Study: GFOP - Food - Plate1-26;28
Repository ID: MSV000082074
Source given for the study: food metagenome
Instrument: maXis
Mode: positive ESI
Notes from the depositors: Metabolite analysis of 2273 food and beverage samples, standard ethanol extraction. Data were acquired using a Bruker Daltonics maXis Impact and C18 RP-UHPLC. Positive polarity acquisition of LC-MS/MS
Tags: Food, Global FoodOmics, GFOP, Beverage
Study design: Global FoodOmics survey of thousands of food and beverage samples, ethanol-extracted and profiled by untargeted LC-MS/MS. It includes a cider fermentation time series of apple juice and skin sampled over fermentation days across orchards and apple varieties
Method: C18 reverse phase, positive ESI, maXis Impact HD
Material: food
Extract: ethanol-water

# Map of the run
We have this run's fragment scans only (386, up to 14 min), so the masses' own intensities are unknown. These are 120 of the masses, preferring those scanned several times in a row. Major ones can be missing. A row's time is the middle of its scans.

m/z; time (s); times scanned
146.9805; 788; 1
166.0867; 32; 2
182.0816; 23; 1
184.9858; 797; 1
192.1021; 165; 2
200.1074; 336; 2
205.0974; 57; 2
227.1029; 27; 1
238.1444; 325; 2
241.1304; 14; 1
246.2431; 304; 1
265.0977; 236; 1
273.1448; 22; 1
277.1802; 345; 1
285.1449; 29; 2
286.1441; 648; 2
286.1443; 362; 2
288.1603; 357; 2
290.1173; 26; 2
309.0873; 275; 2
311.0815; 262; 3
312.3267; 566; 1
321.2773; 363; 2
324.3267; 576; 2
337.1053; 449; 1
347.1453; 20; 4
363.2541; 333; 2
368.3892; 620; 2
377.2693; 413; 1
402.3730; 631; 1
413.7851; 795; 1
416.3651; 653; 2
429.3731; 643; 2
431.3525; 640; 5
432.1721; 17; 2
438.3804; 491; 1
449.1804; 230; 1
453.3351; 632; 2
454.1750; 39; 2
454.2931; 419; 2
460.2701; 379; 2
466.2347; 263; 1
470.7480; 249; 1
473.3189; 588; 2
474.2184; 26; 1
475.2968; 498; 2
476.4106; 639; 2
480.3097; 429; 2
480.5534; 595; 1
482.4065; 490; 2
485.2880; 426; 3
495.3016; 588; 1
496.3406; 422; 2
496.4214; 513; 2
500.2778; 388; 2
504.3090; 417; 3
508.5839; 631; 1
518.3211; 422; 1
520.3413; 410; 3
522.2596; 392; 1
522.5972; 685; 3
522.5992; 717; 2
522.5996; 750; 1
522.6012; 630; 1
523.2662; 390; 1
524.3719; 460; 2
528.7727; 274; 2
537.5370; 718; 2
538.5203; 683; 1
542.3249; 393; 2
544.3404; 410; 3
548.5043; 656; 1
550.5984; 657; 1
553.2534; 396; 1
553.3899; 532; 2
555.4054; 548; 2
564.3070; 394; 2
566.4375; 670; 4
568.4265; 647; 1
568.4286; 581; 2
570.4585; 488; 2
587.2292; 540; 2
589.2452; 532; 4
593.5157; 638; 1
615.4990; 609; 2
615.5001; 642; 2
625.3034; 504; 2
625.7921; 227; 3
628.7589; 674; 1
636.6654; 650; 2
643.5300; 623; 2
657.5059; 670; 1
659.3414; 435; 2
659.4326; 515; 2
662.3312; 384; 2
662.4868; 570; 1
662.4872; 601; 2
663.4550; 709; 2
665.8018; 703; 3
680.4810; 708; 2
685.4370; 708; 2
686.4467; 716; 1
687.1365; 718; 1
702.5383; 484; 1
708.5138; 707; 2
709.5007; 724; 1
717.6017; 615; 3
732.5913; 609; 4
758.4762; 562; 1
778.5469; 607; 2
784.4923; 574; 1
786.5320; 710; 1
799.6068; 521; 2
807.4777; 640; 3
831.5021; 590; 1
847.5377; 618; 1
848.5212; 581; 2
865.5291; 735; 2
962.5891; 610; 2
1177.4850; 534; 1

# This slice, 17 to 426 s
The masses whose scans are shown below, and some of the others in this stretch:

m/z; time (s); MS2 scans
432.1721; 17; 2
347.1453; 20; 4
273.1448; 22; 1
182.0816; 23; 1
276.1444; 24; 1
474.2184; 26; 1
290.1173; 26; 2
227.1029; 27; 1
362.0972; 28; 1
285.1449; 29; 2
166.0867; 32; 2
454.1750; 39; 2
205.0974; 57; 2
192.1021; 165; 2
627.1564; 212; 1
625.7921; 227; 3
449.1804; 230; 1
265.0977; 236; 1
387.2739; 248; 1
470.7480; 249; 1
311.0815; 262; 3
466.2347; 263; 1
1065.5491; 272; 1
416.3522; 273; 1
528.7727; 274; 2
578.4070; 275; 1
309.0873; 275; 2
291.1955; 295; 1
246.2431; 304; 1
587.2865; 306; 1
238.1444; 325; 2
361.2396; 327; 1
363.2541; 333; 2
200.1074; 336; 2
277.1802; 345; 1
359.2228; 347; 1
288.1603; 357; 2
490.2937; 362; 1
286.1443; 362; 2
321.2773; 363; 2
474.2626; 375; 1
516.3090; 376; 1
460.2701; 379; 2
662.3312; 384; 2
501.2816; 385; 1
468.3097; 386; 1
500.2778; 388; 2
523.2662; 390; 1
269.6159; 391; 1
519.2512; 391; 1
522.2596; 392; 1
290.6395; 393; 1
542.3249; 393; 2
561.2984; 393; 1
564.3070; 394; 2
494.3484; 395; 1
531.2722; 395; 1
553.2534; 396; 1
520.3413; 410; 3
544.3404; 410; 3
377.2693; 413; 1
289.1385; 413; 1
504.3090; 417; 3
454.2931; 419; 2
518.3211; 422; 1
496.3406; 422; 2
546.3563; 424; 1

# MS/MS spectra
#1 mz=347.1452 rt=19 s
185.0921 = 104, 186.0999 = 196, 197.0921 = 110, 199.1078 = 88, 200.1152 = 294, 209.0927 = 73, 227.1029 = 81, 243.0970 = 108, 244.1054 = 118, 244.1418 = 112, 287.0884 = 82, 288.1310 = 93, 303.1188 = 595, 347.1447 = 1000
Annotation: Tentative: Porphyra-334 (C14H22N2O8, [M+H]+), COC1=C(NC(C(=O)O)C(C)O)CC(O)(CO)CC1=NCC(=O)O, or a close isomer. Class: Carboxylic acids and derivatives.
Assigned peaks: 185.0921 = C8H13N2O3+ | 197.0921 = C9H13N2O3+ | 199.1078 = C9H15N2O3+ | 209.0927 = C10H13N2O3+ | 227.1029 = C10H15N2O4+ | 244.1054 = C10H16N2O5+• | 287.0884 = C11H15N2O7+ | 303.1188 = C12H19N2O7+ | 347.1447 = C14H23N2O8+ precursor

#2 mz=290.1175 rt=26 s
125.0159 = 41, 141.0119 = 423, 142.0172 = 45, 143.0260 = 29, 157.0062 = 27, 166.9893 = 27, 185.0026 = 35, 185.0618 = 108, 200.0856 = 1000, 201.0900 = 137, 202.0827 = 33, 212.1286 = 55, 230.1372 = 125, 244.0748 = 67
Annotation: Formula candidates: C11H20N3O4S+, score 0.51. Top candidate: [M+H]+ of C11H19N3O4S. Under C11H20N3O4S+: assigned product ions: 244.0748 C9H14N3O3S+, 212.1286 C11H18NO3+, 200.0856 C8H14N3OS+, 141.0119 C5H5N2OS+.

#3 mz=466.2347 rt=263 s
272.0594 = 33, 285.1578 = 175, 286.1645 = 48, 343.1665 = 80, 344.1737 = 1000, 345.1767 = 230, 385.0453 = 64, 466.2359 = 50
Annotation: Ion formula probably C26H32N3O5+. This ion alone may not settle the call. Confidence 0.72.
Assigned peaks: 285.1578 = C14H23NO5+• | 286.1645 = C14H24NO5+ | 343.1665 = C19H23N2O4+ | 344.1737 = C19H24N2O4+• | 466.2359 = C26H32N3O5+ precursor

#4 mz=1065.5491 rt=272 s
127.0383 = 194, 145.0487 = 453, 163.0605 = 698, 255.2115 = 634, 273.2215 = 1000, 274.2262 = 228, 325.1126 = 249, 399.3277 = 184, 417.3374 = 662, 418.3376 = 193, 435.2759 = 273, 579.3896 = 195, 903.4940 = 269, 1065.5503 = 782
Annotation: The ion is C51H85O23+. Confidence 1.00. Class: Steroids and steroid derivatives.
Assigned peaks: 127.0383 = C6H7O3+ | 163.0605 = C6H11O5+ | 255.2115 = C19H27+ | 273.2215 = C19H29O+ | 325.1126 = C12H21O10+ | 399.3277 = C27H43O2+ | 417.3374 = C27H45O3+ | 435.2759 = C25H39O6+ | 903.4940 = C45H75O18+ | 1065.5503 = C51H85O23+ precursor

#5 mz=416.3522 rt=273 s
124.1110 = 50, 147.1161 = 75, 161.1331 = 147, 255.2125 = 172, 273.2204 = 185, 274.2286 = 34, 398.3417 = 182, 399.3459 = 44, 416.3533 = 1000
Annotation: Tentatively Tomatidine, CC1CCC2(NC1)OC1CC3C4CCC5CC(O)CCC5(C)C4CCC3(C)C1C2C (C27H45NO2, [M+H]+).

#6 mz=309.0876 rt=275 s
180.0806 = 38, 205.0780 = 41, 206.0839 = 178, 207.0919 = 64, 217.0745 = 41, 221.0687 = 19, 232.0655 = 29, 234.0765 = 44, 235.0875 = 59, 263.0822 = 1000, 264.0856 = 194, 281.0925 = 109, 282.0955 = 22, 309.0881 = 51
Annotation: [M+H]+ of C17H12N2O4, probably Flazin, O=C(O)c1cc2c([nH]c3ccccc32)c(-c2ccc(CO)o2)n1. Confidence 0.81. Class: Harmala alkaloids.
Structure candidates for C17H12N2O4 [M+H]+, most likely first: Flazin, O=C(O)c1cc2c([nH]c3ccccc32)c(-c2ccc(CO)o2)n1: 0.81 | none of these: 0.19
Assigned peaks: 206.0839 = C14H10N2+• | 207.0919 = C14H11N2+ | 235.0875 = C15H11N2O+ | 263.0822 = C16H11N2O2+ | 281.0925 = C16H13N2O3+ | 309.0881 = C17H13N2O4+ precursor

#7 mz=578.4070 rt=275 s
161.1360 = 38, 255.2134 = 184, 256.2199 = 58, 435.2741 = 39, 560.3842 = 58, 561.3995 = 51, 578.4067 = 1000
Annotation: The ion is C33H56NO7+. A better scan would help confirm this.

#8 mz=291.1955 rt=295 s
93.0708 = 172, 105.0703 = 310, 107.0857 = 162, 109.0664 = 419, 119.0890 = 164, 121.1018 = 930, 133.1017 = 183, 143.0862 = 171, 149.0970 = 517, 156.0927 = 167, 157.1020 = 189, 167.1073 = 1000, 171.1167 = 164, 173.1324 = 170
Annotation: The ion is C18H27O3+. Confidence 1.00.
Assigned peaks: 93.0708 = C7H9+ | 105.0703 = C8H9+ | 107.0857 = C8H11+ | 121.1018 = C9H13+ | 133.1017 = C10H13+ | 143.0862 = C11H11+ | 149.0970 = C10H13O+ | 157.1020 = C12H13+ | 167.1073 = C10H15O2+ | 171.1167 = C13H15+ | 173.1324 = C13H17+

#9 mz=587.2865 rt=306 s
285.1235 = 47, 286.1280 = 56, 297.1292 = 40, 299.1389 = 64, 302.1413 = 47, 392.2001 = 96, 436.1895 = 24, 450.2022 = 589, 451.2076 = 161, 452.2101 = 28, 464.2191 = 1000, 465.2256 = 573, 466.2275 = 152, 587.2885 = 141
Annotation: C33H39N4O6+; most likely C33H38N4O6 as [M+H]+. No structure assigned. Confidence 0.99. Class: Tetrapyrroles and derivatives.
Assigned peaks: 285.1235 = C16H17N2O3+ | 299.1389 = C17H19N2O3+ | 450.2022 = C25H28N3O5+ | 464.2191 = C26H30N3O5+ | 465.2256 = C26H31N3O5+• | 587.2885 = C33H39N4O6+ precursor

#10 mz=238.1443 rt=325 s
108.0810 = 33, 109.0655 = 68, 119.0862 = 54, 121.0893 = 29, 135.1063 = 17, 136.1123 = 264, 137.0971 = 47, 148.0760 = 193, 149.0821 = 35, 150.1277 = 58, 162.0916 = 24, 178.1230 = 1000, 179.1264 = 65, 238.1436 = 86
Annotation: C13H20NO3+; most likely C13H19NO3 as [M+H]+. No structure assigned. Confidence 0.86.
Assigned peaks: 109.0655 = C7H9O+ | 119.0862 = C9H11+ | 136.1123 = C9H14N+ | 137.0971 = C9H13O+ | 148.0760 = C9H10NO+ | 150.1277 = C10H16N+ | 178.1230 = C11H16NO+ | 238.1436 = C13H20NO3+ precursor

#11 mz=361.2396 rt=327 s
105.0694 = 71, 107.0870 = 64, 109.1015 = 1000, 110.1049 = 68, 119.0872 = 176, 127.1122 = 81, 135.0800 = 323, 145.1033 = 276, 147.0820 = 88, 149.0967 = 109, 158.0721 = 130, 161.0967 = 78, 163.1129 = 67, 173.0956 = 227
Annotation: Fragments with one fitting formula: 149.0967 C10H13O+, 127.1122 C8H15O+, 109.1015 C8H13+. Formula candidates: C23H29N4+, score 0.13.

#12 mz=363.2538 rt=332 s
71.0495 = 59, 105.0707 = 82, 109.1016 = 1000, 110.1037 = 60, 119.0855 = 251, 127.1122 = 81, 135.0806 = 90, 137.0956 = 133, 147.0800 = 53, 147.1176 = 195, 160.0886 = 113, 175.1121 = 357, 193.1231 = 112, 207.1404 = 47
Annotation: The ion is C22H35O4+. Confidence 1.00.
Assigned peaks: 71.0495 = C4H7O+ | 105.0707 = C8H9+ | 109.1016 = C8H13+ | 119.0855 = C9H11+ | 127.1122 = C8H15O+ | 135.0806 = C9H11O+ | 137.0956 = C9H13O+ | 147.0800 = C10H11O+ | 147.1176 = C11H15+ | 160.0886 = C11H12O+• | 175.1121 = C12H15O+ | 193.1231 = C12H17O2+

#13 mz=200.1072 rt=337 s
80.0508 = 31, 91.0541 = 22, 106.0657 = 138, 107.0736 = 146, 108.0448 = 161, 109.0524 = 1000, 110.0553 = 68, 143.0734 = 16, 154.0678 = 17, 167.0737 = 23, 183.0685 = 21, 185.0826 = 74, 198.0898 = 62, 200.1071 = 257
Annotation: [M+H]+ of C13H13NO; a weak lead is 3-(4-methylanilino)phenol, Cc1ccc(Nc2cccc(O)c2)cc1 or something close to it. Confidence 0.50. Class: Benzene and substituted derivatives.
Assigned peaks: 106.0657 = C7H8N+ | 107.0736 = C7H9N+• | 108.0448 = C6H6NO+ | 109.0524 = C6H7NO+• | 200.1071 = C13H14NO+ precursor

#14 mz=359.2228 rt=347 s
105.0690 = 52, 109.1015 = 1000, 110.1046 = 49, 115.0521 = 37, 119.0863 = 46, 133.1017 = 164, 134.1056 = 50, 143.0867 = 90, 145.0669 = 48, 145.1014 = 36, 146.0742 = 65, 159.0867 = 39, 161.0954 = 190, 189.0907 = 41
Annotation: Fragments with one fitting formula: 133.1017 C10H13+, 109.1015 C8H13+.

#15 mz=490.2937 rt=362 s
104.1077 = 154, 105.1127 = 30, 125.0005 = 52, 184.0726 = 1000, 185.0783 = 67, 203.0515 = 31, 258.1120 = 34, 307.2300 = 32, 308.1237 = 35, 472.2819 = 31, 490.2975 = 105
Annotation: lysophosphatidylcholine; LPC 16:3; C24H44NO7P; [M+H]+.
Assigned peaks: 104.1077 = C5H14NO+ | 125.0005 = C2H6O4P+ | 490.2975 = C24H45NO7P+ precursor

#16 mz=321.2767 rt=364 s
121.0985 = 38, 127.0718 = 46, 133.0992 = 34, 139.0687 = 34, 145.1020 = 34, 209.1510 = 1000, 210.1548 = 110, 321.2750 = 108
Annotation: Formula candidates: C19H38NaO2+, score 0.08.

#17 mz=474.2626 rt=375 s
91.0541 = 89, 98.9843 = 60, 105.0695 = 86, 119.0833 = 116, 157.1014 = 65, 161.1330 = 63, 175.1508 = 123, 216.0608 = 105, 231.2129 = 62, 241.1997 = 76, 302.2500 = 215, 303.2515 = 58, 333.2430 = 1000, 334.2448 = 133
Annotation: Level 3: LPE 18:4 | C23H40NO7P | [M+H]+.
Assigned peaks: 91.0541 = C7H7+ | 98.9843 = H4O4P+ | 105.0695 = C8H9+ | 157.1014 = C12H13+ | 161.1330 = C12H17+ | 333.2430 = C21H33O3+

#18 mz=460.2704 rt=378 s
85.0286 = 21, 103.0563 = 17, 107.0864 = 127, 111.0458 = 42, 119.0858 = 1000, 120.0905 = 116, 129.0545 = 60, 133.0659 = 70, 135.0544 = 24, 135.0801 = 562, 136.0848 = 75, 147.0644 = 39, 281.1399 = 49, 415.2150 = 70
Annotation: Ion formula probably C26H38NO6+. A better scan would help confirm this. Confidence 0.70.
Assigned peaks: 107.0864 = C8H11+ | 119.0858 = C9H11+ | 129.0545 = C6H9O3+ | 133.0659 = C9H9O+ | 135.0801 = C9H11O+ | 281.1399 = C15H21O5+

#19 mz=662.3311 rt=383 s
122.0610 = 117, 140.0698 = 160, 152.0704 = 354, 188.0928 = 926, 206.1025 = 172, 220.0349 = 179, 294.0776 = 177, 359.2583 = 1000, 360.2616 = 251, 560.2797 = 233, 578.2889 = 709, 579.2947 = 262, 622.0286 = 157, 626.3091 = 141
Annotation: Ion formula probably C31H53NO12P+. Confidence 0.67.
Structure candidates for C31H52NO12P [M+H]+, most likely first: CCC=CCC=CCC=CCC=CCC=CCCCC(=O)OCC(O)COP(=O)(O)OCCNCC1(O)OCC(O)C(O)C1O (in silico): 0.11 | CCC=CCC=CCC=CCC=CCC=CCCCC(=O)OC(CO)COP(=O)(O)OCCNCC1(O)OCC(O)C(O)C1O (in silico): 0.05 | none of these: 0.84
Assigned peaks: 122.0610 = C7H8NO+ | 152.0704 = C8H10NO2+ | 188.0928 = C8H14NO4+ | 206.1025 = C8H16NO5+ | 294.0776 = C17H12NO4+ | 359.2583 = C23H35O3+ | 560.2797 = C30H43NO7P+ | 578.2889 = C30H45NO8P+ | 626.3091 = C31H49NO10P+

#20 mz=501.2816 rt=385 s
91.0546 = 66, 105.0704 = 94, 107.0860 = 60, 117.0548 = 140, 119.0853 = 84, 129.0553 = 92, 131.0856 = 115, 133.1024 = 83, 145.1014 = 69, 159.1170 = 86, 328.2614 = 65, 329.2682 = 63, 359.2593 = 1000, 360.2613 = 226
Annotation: The ion is C22H46O10P+. A better scan would help confirm this. Some main peaks are unassigned, so the spectrum may be mixed.

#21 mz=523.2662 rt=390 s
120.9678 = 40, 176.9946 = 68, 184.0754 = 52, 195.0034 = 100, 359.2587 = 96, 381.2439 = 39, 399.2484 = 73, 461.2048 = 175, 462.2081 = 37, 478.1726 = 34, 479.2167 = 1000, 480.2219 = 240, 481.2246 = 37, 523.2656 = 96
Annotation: Ion formula probably C22H45NaO10P+. This ion alone may not settle the call. Some main peaks are unassigned, so the spectrum may be mixed.

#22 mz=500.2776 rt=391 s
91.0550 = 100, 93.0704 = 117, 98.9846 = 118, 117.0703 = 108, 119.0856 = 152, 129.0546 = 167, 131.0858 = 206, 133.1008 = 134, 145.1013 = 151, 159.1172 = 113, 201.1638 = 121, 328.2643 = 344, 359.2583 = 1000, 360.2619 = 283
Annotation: Level 3: LPE 20:5 | C25H42NO7P | [M+H]+. Double-bond position and branching are not determined.
Assigned peaks: 91.0550 = C7H7+ | 93.0704 = C7H9+ | 98.9846 = H4O4P+ | 117.0703 = C9H9+ | 119.0856 = C9H11+ | 129.0546 = C6H9O3+ | 131.0858 = C10H11+ | 133.1008 = C10H13+ | 145.1013 = C11H13+ | 159.1172 = C12H15+ | 201.1638 = C15H21+ | 328.2643 = C22H34NO+ | 359.2583 = C23H35O3+

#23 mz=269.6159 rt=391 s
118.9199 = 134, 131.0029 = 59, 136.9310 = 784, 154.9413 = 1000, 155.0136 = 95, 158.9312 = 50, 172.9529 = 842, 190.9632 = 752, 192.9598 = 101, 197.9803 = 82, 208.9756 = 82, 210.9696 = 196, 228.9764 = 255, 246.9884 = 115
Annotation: Likely inorganic or metal-containing ion. Confidence 0.80.

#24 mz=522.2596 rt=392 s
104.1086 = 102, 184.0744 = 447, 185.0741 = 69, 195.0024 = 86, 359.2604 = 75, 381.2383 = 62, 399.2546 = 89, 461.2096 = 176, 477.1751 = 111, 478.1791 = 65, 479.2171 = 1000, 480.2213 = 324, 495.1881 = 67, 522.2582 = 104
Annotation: Appears at about the same time as scan 22, and the two masses fit one molecule, C25H42NO7P, as [M+H]+ there and [M+Na]+ here. That would make the ion C25H42NNaO7P+.
Assigned peaks: 195.0024 = C3H9NaO6P+ | 359.2604 = C23H35O3+ | 479.2171 = C23H37NaO7P+ | 522.2582 = C25H42NNaO7P+ precursor

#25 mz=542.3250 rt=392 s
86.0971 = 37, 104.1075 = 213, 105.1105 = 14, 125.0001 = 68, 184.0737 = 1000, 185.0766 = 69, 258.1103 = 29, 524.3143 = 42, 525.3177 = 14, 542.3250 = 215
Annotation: lysophosphatidylcholine; LPC 20:5; C28H48NO7P; [M+H]+.
Assigned peaks: 104.1075 = C5H14NO+ | 125.0001 = C2H6O4P+ | 184.0737 = C5H15NO4P+ | 524.3143 = C28H47NO6P+ | 542.3250 = C28H49NO7P+ precursor

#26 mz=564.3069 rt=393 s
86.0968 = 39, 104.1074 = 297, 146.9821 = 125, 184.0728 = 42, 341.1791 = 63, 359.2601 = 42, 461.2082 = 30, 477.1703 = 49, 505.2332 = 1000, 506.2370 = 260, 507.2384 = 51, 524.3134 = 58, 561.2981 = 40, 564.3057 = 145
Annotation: Appears at about the same time as scan 25, and together they fit one molecule, C28H48NO7P, as [M+H]+ there and [M+Na]+ here. Probably LPC 20:5, C28H48NO7P, as [M+Na]+. Confidence 0.73.
Assigned peaks: 104.1074 = C5H14NO+ | 146.9821 = C2H5NaO4P+ | 359.2601 = C23H35O3+ | 505.2332 = C25H39NaO7P+

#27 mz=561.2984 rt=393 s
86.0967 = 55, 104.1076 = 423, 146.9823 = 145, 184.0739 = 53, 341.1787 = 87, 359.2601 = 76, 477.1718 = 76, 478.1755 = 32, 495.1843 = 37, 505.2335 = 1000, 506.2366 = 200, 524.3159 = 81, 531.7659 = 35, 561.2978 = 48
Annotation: Fragments with one fitting formula: 104.1076 C5H14NO+, 86.0967 C5H12N+. Commonly read as 104.1076 (choline), though other structures fit.

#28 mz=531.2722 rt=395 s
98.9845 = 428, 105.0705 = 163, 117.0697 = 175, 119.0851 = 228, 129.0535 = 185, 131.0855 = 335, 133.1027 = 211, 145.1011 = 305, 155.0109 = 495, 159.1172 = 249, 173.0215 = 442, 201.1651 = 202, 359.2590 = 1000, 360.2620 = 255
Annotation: A weak lead: LPG 20:5, C26H43O9P, [M+H]+. Confidence 0.59.
Assigned peaks: 98.9845 = H4O4P+ | 105.0705 = C8H9+ | 117.0697 = C9H9+ | 119.0851 = C9H11+ | 131.0855 = C10H11+ | 145.1011 = C11H13+ | 155.0109 = C3H8O5P+ | 159.1172 = C12H15+ | 173.0215 = C3H10O6P+ | 201.1651 = C15H21+ | 359.2590 = C23H35O3+

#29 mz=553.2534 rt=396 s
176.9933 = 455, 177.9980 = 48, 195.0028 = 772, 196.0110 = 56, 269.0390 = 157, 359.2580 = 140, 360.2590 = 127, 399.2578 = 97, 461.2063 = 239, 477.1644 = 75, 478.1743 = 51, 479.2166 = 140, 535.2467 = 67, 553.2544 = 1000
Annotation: Appears at about the same time as scan 28, and the two masses fit one molecule, C26H43O9P, as [M+H]+ there and [M+Na]+ here. A weak lead: LPG 20:5, C26H43O9P, [M+Na]+. Confidence 0.54.
Assigned peaks: 176.9933 = C3H7NaO5P+ | 195.0028 = C3H9NaO6P+ | 461.2063 = C23H35NaO6P+ | 479.2166 = C23H37NaO7P+ | 553.2544 = C26H43NaO9P+ precursor

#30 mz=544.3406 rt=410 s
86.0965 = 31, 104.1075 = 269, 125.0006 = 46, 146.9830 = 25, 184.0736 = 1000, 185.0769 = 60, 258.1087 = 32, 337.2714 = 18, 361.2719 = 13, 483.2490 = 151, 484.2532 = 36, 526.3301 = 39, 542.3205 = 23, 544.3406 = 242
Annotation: Probably LPC 20:4, C28H50NO7P, as [M+H]+. Confidence 0.73.
Assigned peaks: 104.1075 = C5H14NO+ | 125.0006 = C2H6O4P+ | 184.0736 = C5H15NO4P+ | 544.3406 = C28H51NO7P+ precursor

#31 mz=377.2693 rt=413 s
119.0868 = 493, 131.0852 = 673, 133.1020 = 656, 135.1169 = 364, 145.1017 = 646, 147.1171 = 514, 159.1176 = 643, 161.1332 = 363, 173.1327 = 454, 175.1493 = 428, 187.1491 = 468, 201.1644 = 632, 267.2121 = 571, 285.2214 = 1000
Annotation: The ion is C23H37O4+. Confidence 0.99.
Assigned peaks: 131.0852 = C10H11+ | 133.1020 = C10H13+ | 135.1169 = C10H15+ | 145.1017 = C11H13+ | 147.1171 = C11H15+ | 159.1176 = C12H15+ | 161.1332 = C12H17+ | 173.1327 = C13H17+ | 175.1493 = C13H19+ | 187.1491 = C14H19+ | 201.1644 = C15H21+ | 267.2121 = C20H27+ | 285.2214 = C20H29O+

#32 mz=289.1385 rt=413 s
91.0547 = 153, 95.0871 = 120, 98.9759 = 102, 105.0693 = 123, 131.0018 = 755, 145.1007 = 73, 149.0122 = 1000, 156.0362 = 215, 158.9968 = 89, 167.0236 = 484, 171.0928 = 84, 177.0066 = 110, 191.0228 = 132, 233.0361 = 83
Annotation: Fragments with one fitting formula: 171.0928 C11H11N2+, 91.0547 C7H7+. Commonly read as 91.0547 (benzyl or tropylium), though other structures fit.

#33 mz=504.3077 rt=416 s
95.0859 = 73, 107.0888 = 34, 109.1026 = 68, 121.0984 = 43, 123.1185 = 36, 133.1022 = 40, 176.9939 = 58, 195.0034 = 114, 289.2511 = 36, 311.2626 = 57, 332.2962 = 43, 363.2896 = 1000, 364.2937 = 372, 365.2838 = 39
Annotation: LPE 20:3, C25H46NO7P, [M+H]+; lysophosphatidylethanolamine by its class-specific fragments.
Assigned peaks: 95.0859 = C7H11+ | 133.1022 = C10H13+ | 332.2962 = C22H38NO+ | 363.2896 = C23H39O3+

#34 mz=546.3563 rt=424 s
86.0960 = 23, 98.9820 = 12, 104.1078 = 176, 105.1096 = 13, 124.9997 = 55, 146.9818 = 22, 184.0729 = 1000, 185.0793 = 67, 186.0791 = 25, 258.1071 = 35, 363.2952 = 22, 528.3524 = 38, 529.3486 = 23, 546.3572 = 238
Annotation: Probably LPC 20:3, C28H52NO7P, as [M+H]+. Confidence 0.73.
Assigned peaks: 104.1078 = C5H14NO+ | 124.9997 = C2H6O4P+ | 184.0729 = C5H15NO4P+ | 546.3572 = C28H53NO7P+ precursor

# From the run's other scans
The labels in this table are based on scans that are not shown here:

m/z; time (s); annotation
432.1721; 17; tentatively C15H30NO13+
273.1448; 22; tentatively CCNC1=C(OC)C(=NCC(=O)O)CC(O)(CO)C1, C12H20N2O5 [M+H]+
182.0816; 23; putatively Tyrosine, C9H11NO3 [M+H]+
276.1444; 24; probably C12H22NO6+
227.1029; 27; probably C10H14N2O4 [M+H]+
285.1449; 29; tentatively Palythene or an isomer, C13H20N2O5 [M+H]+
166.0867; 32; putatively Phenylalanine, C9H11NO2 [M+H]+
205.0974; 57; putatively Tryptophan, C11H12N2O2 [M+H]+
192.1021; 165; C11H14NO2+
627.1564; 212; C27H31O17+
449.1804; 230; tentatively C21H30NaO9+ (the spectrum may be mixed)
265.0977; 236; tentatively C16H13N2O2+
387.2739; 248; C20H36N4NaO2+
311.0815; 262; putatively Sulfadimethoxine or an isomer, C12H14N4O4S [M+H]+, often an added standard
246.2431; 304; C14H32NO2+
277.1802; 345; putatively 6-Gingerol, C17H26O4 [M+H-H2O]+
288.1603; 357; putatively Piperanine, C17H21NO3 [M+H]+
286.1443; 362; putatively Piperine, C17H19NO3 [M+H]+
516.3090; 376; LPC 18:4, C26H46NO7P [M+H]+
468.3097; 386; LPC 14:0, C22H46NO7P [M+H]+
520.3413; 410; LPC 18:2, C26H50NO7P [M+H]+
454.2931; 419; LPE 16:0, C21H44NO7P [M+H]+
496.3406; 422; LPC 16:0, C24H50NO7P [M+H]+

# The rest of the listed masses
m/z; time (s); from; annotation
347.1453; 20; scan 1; tentatively Porphyra-334 or an isomer, C14H22N2O8 [M+H]+
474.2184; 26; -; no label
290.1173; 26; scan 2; no label
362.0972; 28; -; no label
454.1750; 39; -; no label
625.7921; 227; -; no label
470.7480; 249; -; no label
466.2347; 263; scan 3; tentatively C26H32N3O5+
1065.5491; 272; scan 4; C51H85O23+
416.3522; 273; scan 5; tentatively Tomatidine, C27H45NO2 [M+H]+
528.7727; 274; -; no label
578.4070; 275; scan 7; probably C33H56NO7+
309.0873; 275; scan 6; likely Flazin, C17H12N2O4 [M+H]+
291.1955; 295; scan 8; C18H27O3+
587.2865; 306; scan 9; probably C33H38N4O6 [M+H]+
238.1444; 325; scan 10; probably C13H19NO3 [M+H]+
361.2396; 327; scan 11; no label
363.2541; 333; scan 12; C22H35O4+
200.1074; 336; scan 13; tentatively 3-(4-methylanilino)phenol or an isomer, C13H13NO [M+H]+
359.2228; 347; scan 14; no label
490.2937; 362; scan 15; LPC 16:3, C24H44NO7P [M+H]+
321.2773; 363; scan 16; no label
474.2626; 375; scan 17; LPE 18:4, C23H40NO7P [M+H]+
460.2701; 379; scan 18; tentatively C26H38NO6+
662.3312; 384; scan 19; tentatively C31H53NO12P+
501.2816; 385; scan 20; probably C22H46O10P+ (the spectrum may be mixed)
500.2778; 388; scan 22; LPE 20:5, C25H42NO7P [M+H]+
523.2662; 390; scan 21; tentatively C22H45NaO10P+ (the spectrum may be mixed)
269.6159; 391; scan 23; probably an inorganic or metal-containing ion
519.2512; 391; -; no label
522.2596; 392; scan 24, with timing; probably [M+Na]+ of the molecule that gives 500.2778 (LPE 20:5)
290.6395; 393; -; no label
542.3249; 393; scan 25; LPC 20:5, C28H48NO7P [M+H]+
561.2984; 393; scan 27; no label
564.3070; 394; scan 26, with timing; probably [M+Na]+ of the molecule that gives 542.3249 (LPC 20:5)
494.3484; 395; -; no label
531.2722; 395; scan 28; tentatively LPG 20:5, C26H43O9P [M+H]+
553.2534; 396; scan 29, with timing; probably [M+Na]+ of the molecule that gives 531.2722 (tentatively LPG 20:5)
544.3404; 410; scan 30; likely LPC 20:4, C28H50NO7P [M+H]+
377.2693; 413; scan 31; C23H37O4+
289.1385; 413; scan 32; no label
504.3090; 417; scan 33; LPE 20:3, C25H46NO7P [M+H]+
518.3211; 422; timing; probably [M+Na]+ of the molecule that gives 496.3406 (LPC 16:0)
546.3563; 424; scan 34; likely LPC 20:3, C28H52NO7P [M+H]+

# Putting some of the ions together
- At 388 s, 2 masses probably come from one molecule, LPE 20:5 (C25H42NO7P): 500.2778 [M+H]+ and 522.2596 [M+Na]+.
- At 393 s, 2 masses probably come from one molecule, LPC 20:5 (C28H48NO7P): 542.3249 [M+H]+ and 564.3070 [M+Na]+.
- At 395 s, 2 masses probably come from one molecule, tentatively LPG 20:5 (C26H43O9P): 531.2722 [M+H]+ and 553.2534 [M+Na]+.
- At 422 s, 2 masses probably come from one molecule, LPC 16:0 (C24H50NO7P): 496.3406 [M+H]+ and 518.3211 [M+Na]+.